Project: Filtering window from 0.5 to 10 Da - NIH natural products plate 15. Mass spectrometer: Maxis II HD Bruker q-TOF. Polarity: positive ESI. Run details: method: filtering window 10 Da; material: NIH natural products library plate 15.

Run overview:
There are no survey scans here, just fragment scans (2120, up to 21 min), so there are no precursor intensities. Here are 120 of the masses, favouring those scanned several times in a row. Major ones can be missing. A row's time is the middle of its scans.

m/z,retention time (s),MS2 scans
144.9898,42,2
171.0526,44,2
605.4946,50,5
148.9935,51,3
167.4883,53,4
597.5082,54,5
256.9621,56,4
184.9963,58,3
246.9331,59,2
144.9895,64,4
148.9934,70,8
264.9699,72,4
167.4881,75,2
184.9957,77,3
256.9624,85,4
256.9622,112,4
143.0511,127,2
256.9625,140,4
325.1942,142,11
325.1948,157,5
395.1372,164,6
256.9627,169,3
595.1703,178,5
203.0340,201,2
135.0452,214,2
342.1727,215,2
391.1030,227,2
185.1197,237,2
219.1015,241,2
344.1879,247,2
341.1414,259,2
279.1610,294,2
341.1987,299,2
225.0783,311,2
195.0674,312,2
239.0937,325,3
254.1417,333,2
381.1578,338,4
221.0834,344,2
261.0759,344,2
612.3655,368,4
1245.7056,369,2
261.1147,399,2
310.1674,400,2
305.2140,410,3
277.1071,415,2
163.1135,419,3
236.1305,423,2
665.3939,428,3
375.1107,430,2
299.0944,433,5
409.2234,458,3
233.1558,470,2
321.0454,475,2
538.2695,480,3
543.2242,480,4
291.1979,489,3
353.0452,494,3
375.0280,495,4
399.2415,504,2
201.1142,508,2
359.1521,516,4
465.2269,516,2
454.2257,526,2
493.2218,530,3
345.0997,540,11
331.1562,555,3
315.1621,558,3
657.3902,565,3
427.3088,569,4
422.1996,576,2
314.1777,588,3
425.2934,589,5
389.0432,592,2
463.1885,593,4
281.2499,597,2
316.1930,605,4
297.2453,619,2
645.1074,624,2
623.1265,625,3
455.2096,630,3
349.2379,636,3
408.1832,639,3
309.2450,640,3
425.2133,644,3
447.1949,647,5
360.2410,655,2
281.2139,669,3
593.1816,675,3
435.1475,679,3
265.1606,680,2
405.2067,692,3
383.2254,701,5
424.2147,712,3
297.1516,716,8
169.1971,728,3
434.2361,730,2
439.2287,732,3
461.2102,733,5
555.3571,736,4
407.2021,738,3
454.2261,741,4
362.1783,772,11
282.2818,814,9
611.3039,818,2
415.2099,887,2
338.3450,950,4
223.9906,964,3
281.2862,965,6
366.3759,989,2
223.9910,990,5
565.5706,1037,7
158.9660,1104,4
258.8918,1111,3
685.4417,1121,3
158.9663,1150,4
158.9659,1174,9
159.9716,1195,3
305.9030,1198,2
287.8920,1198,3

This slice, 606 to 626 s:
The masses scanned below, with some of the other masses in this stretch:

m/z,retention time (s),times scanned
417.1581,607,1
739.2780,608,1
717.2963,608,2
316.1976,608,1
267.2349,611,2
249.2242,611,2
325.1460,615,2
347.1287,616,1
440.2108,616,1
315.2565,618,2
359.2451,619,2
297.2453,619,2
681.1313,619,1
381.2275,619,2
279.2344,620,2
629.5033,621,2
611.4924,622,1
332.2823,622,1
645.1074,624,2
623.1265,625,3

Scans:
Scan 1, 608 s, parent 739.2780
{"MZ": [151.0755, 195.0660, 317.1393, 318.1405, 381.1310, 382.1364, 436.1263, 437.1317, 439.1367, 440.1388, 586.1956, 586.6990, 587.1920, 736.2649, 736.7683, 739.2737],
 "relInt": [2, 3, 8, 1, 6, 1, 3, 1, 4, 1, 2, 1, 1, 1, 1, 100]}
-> Best ion formula, uncertain: C40H44NaO12+.
Peaks: m/z 151.0755 C9H11O2+; m/z 195.0660 C10H11O4+; m/z 317.1393 C18H21O5+; m/z 381.1310 C20H22NaO6+; m/z 439.1367 C22H24NaO8+; m/z 739.2737 precursor

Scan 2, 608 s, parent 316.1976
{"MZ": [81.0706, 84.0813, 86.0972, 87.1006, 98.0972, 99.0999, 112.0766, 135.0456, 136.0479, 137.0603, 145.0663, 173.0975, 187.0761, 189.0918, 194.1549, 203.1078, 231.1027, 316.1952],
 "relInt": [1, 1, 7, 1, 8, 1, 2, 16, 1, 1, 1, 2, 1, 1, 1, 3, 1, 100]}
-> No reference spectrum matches. No confident formula. Small ions: 112.0766 C6H10NO+, 98.0972 C6H12N+, 86.0972 C5H12N+, 84.0813 C5H10N+, 81.0706 C6H9+. Often a marker: 86.0972 (leucine or isoleucine immonium); isomers are possible.

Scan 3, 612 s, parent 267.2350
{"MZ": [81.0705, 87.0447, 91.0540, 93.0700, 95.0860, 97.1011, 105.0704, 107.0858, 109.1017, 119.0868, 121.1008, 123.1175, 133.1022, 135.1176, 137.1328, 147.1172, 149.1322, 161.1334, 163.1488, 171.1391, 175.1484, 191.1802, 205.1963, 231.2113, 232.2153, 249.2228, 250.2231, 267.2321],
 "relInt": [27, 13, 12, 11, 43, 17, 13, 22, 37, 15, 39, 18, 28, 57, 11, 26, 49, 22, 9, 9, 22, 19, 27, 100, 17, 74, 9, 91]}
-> Ion formula C17H31O2+; adduct and structure open.
Peaks: m/z 81.0705 C6H9+; m/z 87.0447 C4H7O2+; m/z 91.0540 C7H7+; m/z 93.0700 C7H9+; m/z 95.0860 C7H11+; m/z 97.1011 C7H13+; m/z 105.0704 C8H9+; m/z 107.0858 C8H11+; m/z 109.1017 C8H13+; m/z 121.1008 C9H13+; m/z 123.1175 C9H15+; m/z 133.1022 C10H13+; m/z 135.1176 C10H15+; m/z 137.1328 C10H17+; m/z 149.1322 C11H17+; m/z 163.1488 C12H19+; m/z 171.1391 C10H19O2+; m/z 191.1802 C14H23+; m/z 205.1963 C15H25+; m/z 231.2113 C17H27+; m/z 249.2228 C17H29O+; m/z 267.2321 precursor

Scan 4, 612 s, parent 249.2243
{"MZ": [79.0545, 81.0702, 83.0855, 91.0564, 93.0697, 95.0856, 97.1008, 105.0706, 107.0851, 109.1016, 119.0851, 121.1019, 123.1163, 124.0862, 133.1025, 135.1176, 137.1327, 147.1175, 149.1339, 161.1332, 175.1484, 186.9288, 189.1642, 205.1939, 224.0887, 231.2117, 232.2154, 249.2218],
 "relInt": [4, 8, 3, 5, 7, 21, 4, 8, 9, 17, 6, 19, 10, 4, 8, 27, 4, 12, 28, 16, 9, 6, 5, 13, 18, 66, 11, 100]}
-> Ion formula C17H29O+; adduct and structure open.
Peaks: m/z 79.0545 C6H7+; m/z 81.0702 C6H9+; m/z 83.0855 C6H11+; m/z 93.0697 C7H9+; m/z 95.0856 C7H11+; m/z 97.1008 C7H13+; m/z 105.0706 C8H9+; m/z 107.0851 C8H11+; m/z 109.1016 C8H13+; m/z 119.0851 C9H11+; m/z 121.1019 C9H13+; m/z 123.1163 C9H15+; m/z 135.1176 C10H15+; m/z 137.1327 C10H17+; m/z 147.1175 C11H15+; m/z 161.1332 C12H17+; m/z 175.1484 C13H19+; m/z 189.1642 C14H21+; m/z 231.2117 C17H27+; m/z 249.2218 precursor

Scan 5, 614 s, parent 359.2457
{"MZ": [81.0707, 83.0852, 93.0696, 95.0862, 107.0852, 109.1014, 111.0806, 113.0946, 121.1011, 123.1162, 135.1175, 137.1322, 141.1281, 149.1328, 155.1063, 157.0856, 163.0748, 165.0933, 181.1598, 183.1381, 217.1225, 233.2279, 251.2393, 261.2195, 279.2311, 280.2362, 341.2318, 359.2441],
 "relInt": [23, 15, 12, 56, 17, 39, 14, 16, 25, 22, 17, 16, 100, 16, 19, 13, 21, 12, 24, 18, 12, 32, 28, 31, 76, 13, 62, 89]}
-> Ion formula C19H35O6+; adduct and structure open.
Peaks: m/z 81.0707 C6H9+; m/z 83.0852 C6H11+; m/z 93.0696 C7H9+; m/z 95.0862 C7H11+; m/z 107.0852 C8H11+; m/z 109.1014 C8H13+; m/z 111.0806 C7H11O+; m/z 121.1011 C9H13+; m/z 123.1162 C9H15+; m/z 135.1175 C10H15+; m/z 137.1322 C10H17+; m/z 141.1281 C9H17O+; m/z 149.1328 C11H17+; m/z 155.1063 C9H15O2+; m/z 157.0856 C8H13O3+; m/z 163.0748 C10H11O2+; m/z 181.1598 C12H21O+; m/z 183.1381 C11H19O2+; m/z 233.2279 C17H29+; m/z 279.2311 C18H31O2+; m/z 341.2318 C19H33O5+; m/z 359.2441 precursor

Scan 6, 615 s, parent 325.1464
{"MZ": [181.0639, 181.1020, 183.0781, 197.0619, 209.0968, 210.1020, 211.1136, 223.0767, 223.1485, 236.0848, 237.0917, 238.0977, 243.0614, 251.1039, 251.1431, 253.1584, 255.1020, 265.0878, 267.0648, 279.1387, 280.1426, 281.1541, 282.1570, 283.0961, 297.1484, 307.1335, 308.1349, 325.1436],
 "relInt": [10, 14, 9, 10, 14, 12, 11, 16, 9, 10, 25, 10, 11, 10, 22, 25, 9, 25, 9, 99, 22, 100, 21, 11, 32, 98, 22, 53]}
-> Ion formula C20H21O4+; adduct and structure open.
Peaks: m/z 181.1020 C14H13+; m/z 209.0968 C15H13O+; m/z 223.0767 C15H11O2+; m/z 223.1485 C17H19+; m/z 236.0848 C16H12O2+•; m/z 237.0917 C16H13O2+; m/z 251.1431 C18H19O+; m/z 253.1584 C18H21O+; m/z 255.1020 C16H15O3+; m/z 265.0878 C17H13O3+; m/z 267.0648 C16H11O4+; m/z 279.1387 C19H19O2+; m/z 281.1541 C19H21O2+; m/z 283.0961 C17H15O4+; m/z 297.1484 C19H21O3+; m/z 307.1335 C20H19O3+; m/z 325.1436 precursor

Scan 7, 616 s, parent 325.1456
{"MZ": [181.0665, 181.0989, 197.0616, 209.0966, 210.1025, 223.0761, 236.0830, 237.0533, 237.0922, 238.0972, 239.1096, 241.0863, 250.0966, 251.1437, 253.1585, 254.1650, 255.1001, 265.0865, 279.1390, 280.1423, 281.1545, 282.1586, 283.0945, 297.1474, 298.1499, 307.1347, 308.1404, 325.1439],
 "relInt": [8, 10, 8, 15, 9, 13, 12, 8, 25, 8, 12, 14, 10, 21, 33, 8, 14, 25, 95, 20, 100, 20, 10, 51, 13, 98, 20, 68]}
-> Ion formula C20H21O4+; adduct and structure open.
Peaks: m/z 209.0966 C15H13O+; m/z 223.0761 C15H11O2+; m/z 236.0830 C16H12O2+•; m/z 237.0922 C16H13O2+; m/z 241.0863 C15H13O3+; m/z 251.1437 C18H19O+; m/z 253.1585 C18H21O+; m/z 265.0865 C17H13O3+; m/z 279.1390 C19H19O2+; m/z 281.1545 C19H21O2+; m/z 307.1347 C20H19O3+; m/z 325.1439 precursor

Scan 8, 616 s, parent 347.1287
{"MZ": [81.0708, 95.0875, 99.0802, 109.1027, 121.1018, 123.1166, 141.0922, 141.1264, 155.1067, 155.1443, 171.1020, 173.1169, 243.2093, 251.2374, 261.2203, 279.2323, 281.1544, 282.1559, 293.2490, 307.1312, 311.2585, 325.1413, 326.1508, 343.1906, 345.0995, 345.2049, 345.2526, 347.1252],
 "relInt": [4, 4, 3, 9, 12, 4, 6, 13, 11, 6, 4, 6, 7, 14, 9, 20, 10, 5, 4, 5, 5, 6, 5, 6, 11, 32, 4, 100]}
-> Ion formula C20H20NaO4+; adduct and structure open. Another ion of the same compound would help confirm this.

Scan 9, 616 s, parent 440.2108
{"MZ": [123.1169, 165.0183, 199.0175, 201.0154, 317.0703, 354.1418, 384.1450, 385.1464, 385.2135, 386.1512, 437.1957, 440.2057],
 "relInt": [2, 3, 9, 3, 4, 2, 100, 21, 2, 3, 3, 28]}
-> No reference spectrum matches. Formula candidates: C25H30NO6+ 0.69. Losses from the precursor: C4H8 to 384.1450.

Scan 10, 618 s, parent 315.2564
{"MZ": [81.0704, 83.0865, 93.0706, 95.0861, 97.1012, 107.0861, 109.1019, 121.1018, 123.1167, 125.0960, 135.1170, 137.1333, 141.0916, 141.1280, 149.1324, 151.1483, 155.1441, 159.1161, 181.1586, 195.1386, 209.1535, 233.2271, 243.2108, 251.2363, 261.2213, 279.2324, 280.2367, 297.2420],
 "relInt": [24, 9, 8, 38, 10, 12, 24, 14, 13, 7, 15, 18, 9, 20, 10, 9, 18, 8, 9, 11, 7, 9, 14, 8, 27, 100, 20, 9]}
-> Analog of FA 18:2;O; mass difference +18.0106, +H2O. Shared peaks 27, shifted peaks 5. That gives C18H35O4+. The link is tentative.
Peaks: m/z 81.0704 C6H9+; m/z 83.0865 C6H11+; m/z 93.0706 C7H9+; m/z 95.0861 C7H11+; m/z 97.1012 C7H13+; m/z 107.0861 C8H11+; m/z 109.1019 C8H13+; m/z 121.1018 C9H13+; m/z 123.1167 C9H15+; m/z 125.0960 C8H13O+; m/z 135.1170 C10H15+; m/z 137.1333 C10H17+; m/z 141.0916 C8H13O2+; m/z 141.1280 C9H17O+; m/z 149.1324 C11H17+; m/z 151.1483 C11H19+; m/z 155.1441 C10H19O+; m/z 181.1586 C12H21O+; m/z 233.2271 C17H29+; m/z 243.2108 C18H27+; m/z 251.2363 C17H31O+; m/z 261.2213 C18H29O+; m/z 279.2324 C18H31O2+; m/z 297.2420 C18H33O3+

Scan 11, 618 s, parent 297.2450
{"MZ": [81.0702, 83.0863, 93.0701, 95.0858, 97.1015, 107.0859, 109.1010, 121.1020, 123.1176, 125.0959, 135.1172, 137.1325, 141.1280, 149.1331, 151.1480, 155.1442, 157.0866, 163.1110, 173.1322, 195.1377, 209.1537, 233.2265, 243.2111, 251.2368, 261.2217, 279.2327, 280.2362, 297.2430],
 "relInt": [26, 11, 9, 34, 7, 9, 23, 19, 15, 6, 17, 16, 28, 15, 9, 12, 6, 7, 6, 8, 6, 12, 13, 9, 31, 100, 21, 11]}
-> Ion formula C18H33O3+; adduct and structure open.
Peaks: m/z 81.0702 C6H9+; m/z 83.0863 C6H11+; m/z 93.0701 C7H9+; m/z 95.0858 C7H11+; m/z 97.1015 C7H13+; m/z 107.0859 C8H11+; m/z 109.1010 C8H13+; m/z 121.1020 C9H13+; m/z 123.1176 C9H15+; m/z 125.0959 C8H13O+; m/z 135.1172 C10H15+; m/z 137.1325 C10H17+; m/z 141.1280 C9H17O+; m/z 149.1331 C11H17+; m/z 151.1480 C11H19+; m/z 155.1442 C10H19O+; m/z 157.0866 C8H13O3+; m/z 195.1377 C12H19O2+; m/z 209.1537 C13H21O2+; m/z 233.2265 C17H29+; m/z 243.2111 C18H27+; m/z 251.2368 C17H31O+; m/z 261.2217 C18H29O+; m/z 279.2327 C18H31O2+; m/z 297.2430 precursor

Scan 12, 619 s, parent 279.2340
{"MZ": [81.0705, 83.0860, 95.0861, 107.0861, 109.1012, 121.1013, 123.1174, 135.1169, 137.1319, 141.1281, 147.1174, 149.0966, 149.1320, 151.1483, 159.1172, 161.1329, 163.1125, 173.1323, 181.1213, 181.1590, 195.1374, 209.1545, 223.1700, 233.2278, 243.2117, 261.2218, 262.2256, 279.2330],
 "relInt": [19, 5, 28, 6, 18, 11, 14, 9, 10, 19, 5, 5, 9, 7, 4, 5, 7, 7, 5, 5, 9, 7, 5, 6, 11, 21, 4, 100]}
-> Ion formula C18H31O2+; adduct and structure open.
Peaks: m/z 81.0705 C6H9+; m/z 83.0860 C6H11+; m/z 95.0861 C7H11+; m/z 107.0861 C8H11+; m/z 109.1012 C8H13+; m/z 121.1013 C9H13+; m/z 123.1174 C9H15+; m/z 135.1169 C10H15+; m/z 137.1319 C10H17+; m/z 141.1281 C9H17O+; m/z 147.1174 C11H15+; m/z 149.0966 C10H13O+; m/z 149.1320 C11H17+; m/z 151.1483 C11H19+; m/z 161.1329 C12H17+; m/z 163.1125 C11H15O+; m/z 181.1590 C12H21O+; m/z 195.1374 C12H19O2+; m/z 209.1545 C13H21O2+; m/z 223.1700 C14H23O2+; m/z 233.2278 C17H29+; m/z 243.2117 C18H27+; m/z 261.2218 C18H29O+; m/z 279.2330 precursor

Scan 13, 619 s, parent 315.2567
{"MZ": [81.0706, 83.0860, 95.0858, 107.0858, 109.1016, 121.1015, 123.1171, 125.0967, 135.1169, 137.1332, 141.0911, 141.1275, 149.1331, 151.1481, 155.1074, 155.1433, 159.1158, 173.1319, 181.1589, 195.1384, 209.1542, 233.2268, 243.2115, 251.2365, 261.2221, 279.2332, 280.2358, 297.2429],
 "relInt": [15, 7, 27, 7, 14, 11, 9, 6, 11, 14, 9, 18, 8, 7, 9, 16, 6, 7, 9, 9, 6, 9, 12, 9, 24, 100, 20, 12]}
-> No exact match. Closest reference: FA 18:2;O ([M+H]+ 297.2424), shifted by +18.0106 (+H2O). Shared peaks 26, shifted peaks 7. Ion formula C18H35O4+. The link is tentative.
Peaks: m/z 81.0706 C6H9+; m/z 83.0860 C6H11+; m/z 95.0858 C7H11+; m/z 107.0858 C8H11+; m/z 109.1016 C8H13+; m/z 121.1015 C9H13+; m/z 123.1171 C9H15+; m/z 125.0967 C8H13O+; m/z 135.1169 C10H15+; m/z 137.1332 C10H17+; m/z 141.0911 C8H13O2+; m/z 141.1275 C9H17O+; m/z 149.1331 C11H17+; m/z 151.1481 C11H19+; m/z 155.1433 C10H19O+; m/z 173.1319 C13H17+; m/z 181.1589 C12H21O+; m/z 233.2268 C17H29+; m/z 243.2115 C18H27+; m/z 251.2365 C17H31O+; m/z 261.2221 C18H29O+; m/z 279.2332 C18H31O2+; m/z 297.2429 C18H33O3+

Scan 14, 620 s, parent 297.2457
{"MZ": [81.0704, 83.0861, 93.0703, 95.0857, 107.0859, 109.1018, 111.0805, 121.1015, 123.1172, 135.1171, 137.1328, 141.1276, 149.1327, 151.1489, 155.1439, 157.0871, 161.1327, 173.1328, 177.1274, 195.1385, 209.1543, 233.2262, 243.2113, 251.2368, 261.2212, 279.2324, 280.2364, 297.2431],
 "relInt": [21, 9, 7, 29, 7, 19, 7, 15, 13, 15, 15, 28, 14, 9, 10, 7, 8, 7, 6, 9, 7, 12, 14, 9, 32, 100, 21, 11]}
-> Level 3: related to FA 18:3, with +H2O (+18.0106 Da). 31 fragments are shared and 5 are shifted. That gives C18H33O3+. Treat the relationship as a lead only.
Peaks: m/z 81.0704 C6H9+; m/z 83.0861 C6H11+; m/z 93.0703 C7H9+; m/z 95.0857 C7H11+; m/z 107.0859 C8H11+; m/z 109.1018 C8H13+; m/z 111.0805 C7H11O+; m/z 121.1015 C9H13+; m/z 123.1172 C9H15+; m/z 135.1171 C10H15+; m/z 137.1328 C10H17+; m/z 141.1276 C9H17O+; m/z 149.1327 C11H17+; m/z 151.1489 C11H19+; m/z 155.1439 C10H19O+; m/z 161.1327 C12H17+; m/z 195.1385 C12H19O2+; m/z 209.1543 C13H21O2+; m/z 233.2262 C17H29+; m/z 243.2113 C18H27+; m/z 251.2368 C17H31O+; m/z 261.2212 C18H29O+; m/z 279.2324 C18H31O2+; m/z 297.2431 precursor

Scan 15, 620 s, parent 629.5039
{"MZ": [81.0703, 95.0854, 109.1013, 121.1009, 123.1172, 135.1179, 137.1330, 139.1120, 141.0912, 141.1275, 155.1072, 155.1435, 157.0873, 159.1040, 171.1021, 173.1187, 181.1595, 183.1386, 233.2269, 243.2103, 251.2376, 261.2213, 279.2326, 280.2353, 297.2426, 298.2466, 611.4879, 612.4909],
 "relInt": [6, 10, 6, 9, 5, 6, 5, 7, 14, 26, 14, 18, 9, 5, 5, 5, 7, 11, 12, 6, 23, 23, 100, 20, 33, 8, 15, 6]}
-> Ion formula C36H69O8+; adduct and structure open.
Peaks: m/z 81.0703 C6H9+; m/z 95.0854 C7H11+; m/z 109.1013 C8H13+; m/z 121.1009 C9H13+; m/z 123.1172 C9H15+; m/z 135.1179 C10H15+; m/z 137.1330 C10H17+; m/z 139.1120 C9H15O+; m/z 141.0912 C8H13O2+; m/z 141.1275 C9H17O+; m/z 155.1072 C9H15O2+; m/z 155.1435 C10H19O+; m/z 171.1021 C9H15O3+; m/z 181.1595 C12H21O+; m/z 183.1386 C11H19O2+; m/z 233.2269 C17H29+; m/z 243.2103 C18H27+; m/z 251.2376 C17H31O+; m/z 261.2213 C18H29O+; m/z 279.2326 C18H31O2+; m/z 297.2426 C18H33O3+; m/z 611.4879 C36H67O7+

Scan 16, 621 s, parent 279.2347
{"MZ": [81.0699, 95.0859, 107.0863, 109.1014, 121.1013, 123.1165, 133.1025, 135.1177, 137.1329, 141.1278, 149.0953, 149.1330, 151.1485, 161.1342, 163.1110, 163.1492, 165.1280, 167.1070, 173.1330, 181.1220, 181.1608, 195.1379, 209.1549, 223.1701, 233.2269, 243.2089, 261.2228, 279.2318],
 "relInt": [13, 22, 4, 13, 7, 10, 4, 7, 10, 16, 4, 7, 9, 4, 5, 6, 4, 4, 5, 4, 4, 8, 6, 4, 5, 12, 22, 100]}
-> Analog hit: FA 18:3 ethyl ester | [M+H]+ | delta -28.0313 | -C2H4. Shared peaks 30, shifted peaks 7. Ion C18H31O2+, neutral C18H30O2. Likely change: C2H4 fewer (chain two carbons shorter). The scaffold is a hypothesis.
Peaks: m/z 81.0699 C6H9+; m/z 95.0859 C7H11+; m/z 107.0863 C8H11+; m/z 109.1014 C8H13+; m/z 121.1013 C9H13+; m/z 123.1165 C9H15+; m/z 135.1177 C10H15+; m/z 137.1329 C10H17+; m/z 149.1330 C11H17+; m/z 151.1485 C11H19+; m/z 163.1492 C12H19+; m/z 165.1280 C11H17O+; m/z 181.1220 C11H17O2+; m/z 195.1379 C12H19O2+; m/z 209.1549 C13H21O2+; m/z 223.1701 C14H23O2+; m/z 233.2269 C17H29+; m/z 261.2228 C18H29O+; m/z 279.2318 precursor

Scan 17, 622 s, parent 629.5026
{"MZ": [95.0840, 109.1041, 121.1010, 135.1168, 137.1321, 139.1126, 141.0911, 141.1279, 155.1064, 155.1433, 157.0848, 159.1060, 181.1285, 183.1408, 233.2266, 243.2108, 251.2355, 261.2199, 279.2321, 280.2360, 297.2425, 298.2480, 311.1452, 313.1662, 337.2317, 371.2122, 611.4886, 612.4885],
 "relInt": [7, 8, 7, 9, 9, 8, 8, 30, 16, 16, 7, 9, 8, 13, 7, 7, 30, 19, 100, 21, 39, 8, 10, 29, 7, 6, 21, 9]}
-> Ion formula C36H69O8+; adduct and structure open.
Peaks: m/z 121.1010 C9H13+; m/z 135.1168 C10H15+; m/z 137.1321 C10H17+; m/z 139.1126 C9H15O+; m/z 141.0911 C8H13O2+; m/z 141.1279 C9H17O+; m/z 155.1064 C9H15O2+; m/z 155.1433 C10H19O+; m/z 233.2266 C17H29+; m/z 243.2108 C18H27+; m/z 279.2321 C18H31O2+; m/z 297.2425 C18H33O3+; m/z 313.1662 C16H25O6+; m/z 611.4886 C36H67O7+

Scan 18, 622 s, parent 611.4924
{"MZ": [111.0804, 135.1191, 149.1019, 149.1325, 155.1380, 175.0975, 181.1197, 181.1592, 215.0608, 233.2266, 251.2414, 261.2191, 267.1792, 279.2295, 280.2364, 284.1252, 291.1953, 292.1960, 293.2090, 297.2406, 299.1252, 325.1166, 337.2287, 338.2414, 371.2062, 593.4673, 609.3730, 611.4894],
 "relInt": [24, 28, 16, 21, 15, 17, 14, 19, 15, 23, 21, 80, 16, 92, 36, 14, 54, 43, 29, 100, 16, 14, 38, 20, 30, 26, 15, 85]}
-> Ion formula C36H67O7+; adduct and structure open. Another ion of the same compound would help confirm this.

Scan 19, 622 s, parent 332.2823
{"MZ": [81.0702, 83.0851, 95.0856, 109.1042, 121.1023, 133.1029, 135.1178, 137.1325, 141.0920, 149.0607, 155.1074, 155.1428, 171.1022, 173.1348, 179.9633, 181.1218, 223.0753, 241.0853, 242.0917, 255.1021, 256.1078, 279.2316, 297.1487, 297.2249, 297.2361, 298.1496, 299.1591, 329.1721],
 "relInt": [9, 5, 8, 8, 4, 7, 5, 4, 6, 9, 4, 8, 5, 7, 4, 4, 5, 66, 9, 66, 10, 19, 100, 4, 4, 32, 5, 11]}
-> Ion formula C18H38NO4+; adduct and structure open. This scan alone may not settle the call. Some main peaks are unassigned, so the spectrum may be mixed.

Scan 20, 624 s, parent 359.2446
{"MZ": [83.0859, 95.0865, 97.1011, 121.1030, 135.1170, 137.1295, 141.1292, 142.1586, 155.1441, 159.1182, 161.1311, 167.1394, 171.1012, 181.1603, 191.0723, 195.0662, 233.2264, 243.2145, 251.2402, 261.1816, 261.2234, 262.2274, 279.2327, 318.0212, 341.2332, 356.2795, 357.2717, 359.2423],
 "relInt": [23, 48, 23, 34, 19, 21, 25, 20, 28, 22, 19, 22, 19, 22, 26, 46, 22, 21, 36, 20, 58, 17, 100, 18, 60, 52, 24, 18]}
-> Best ion formula, uncertain: C19H35O6+. This scan alone may not settle the call.

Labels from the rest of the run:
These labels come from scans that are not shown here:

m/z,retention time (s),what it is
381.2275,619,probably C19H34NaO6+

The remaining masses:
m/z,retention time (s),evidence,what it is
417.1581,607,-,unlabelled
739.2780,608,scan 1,tentatively C40H44NaO12+
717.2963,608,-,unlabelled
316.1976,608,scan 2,unlabelled
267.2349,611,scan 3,C17H31O2+
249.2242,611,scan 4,C17H29O+
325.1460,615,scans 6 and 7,C20H21O4+
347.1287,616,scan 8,probably C20H20NaO4+
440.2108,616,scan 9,unlabelled
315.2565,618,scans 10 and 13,C18H35O4+
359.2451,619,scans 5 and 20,C19H35O6+
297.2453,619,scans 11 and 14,C18H33O3+
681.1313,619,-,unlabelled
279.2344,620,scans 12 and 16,probably C18H30O2 [M+H]+
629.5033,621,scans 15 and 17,C36H69O8+
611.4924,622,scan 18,probably C36H67O7+
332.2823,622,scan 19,probably C18H38NO4+ (the spectrum may be mixed)
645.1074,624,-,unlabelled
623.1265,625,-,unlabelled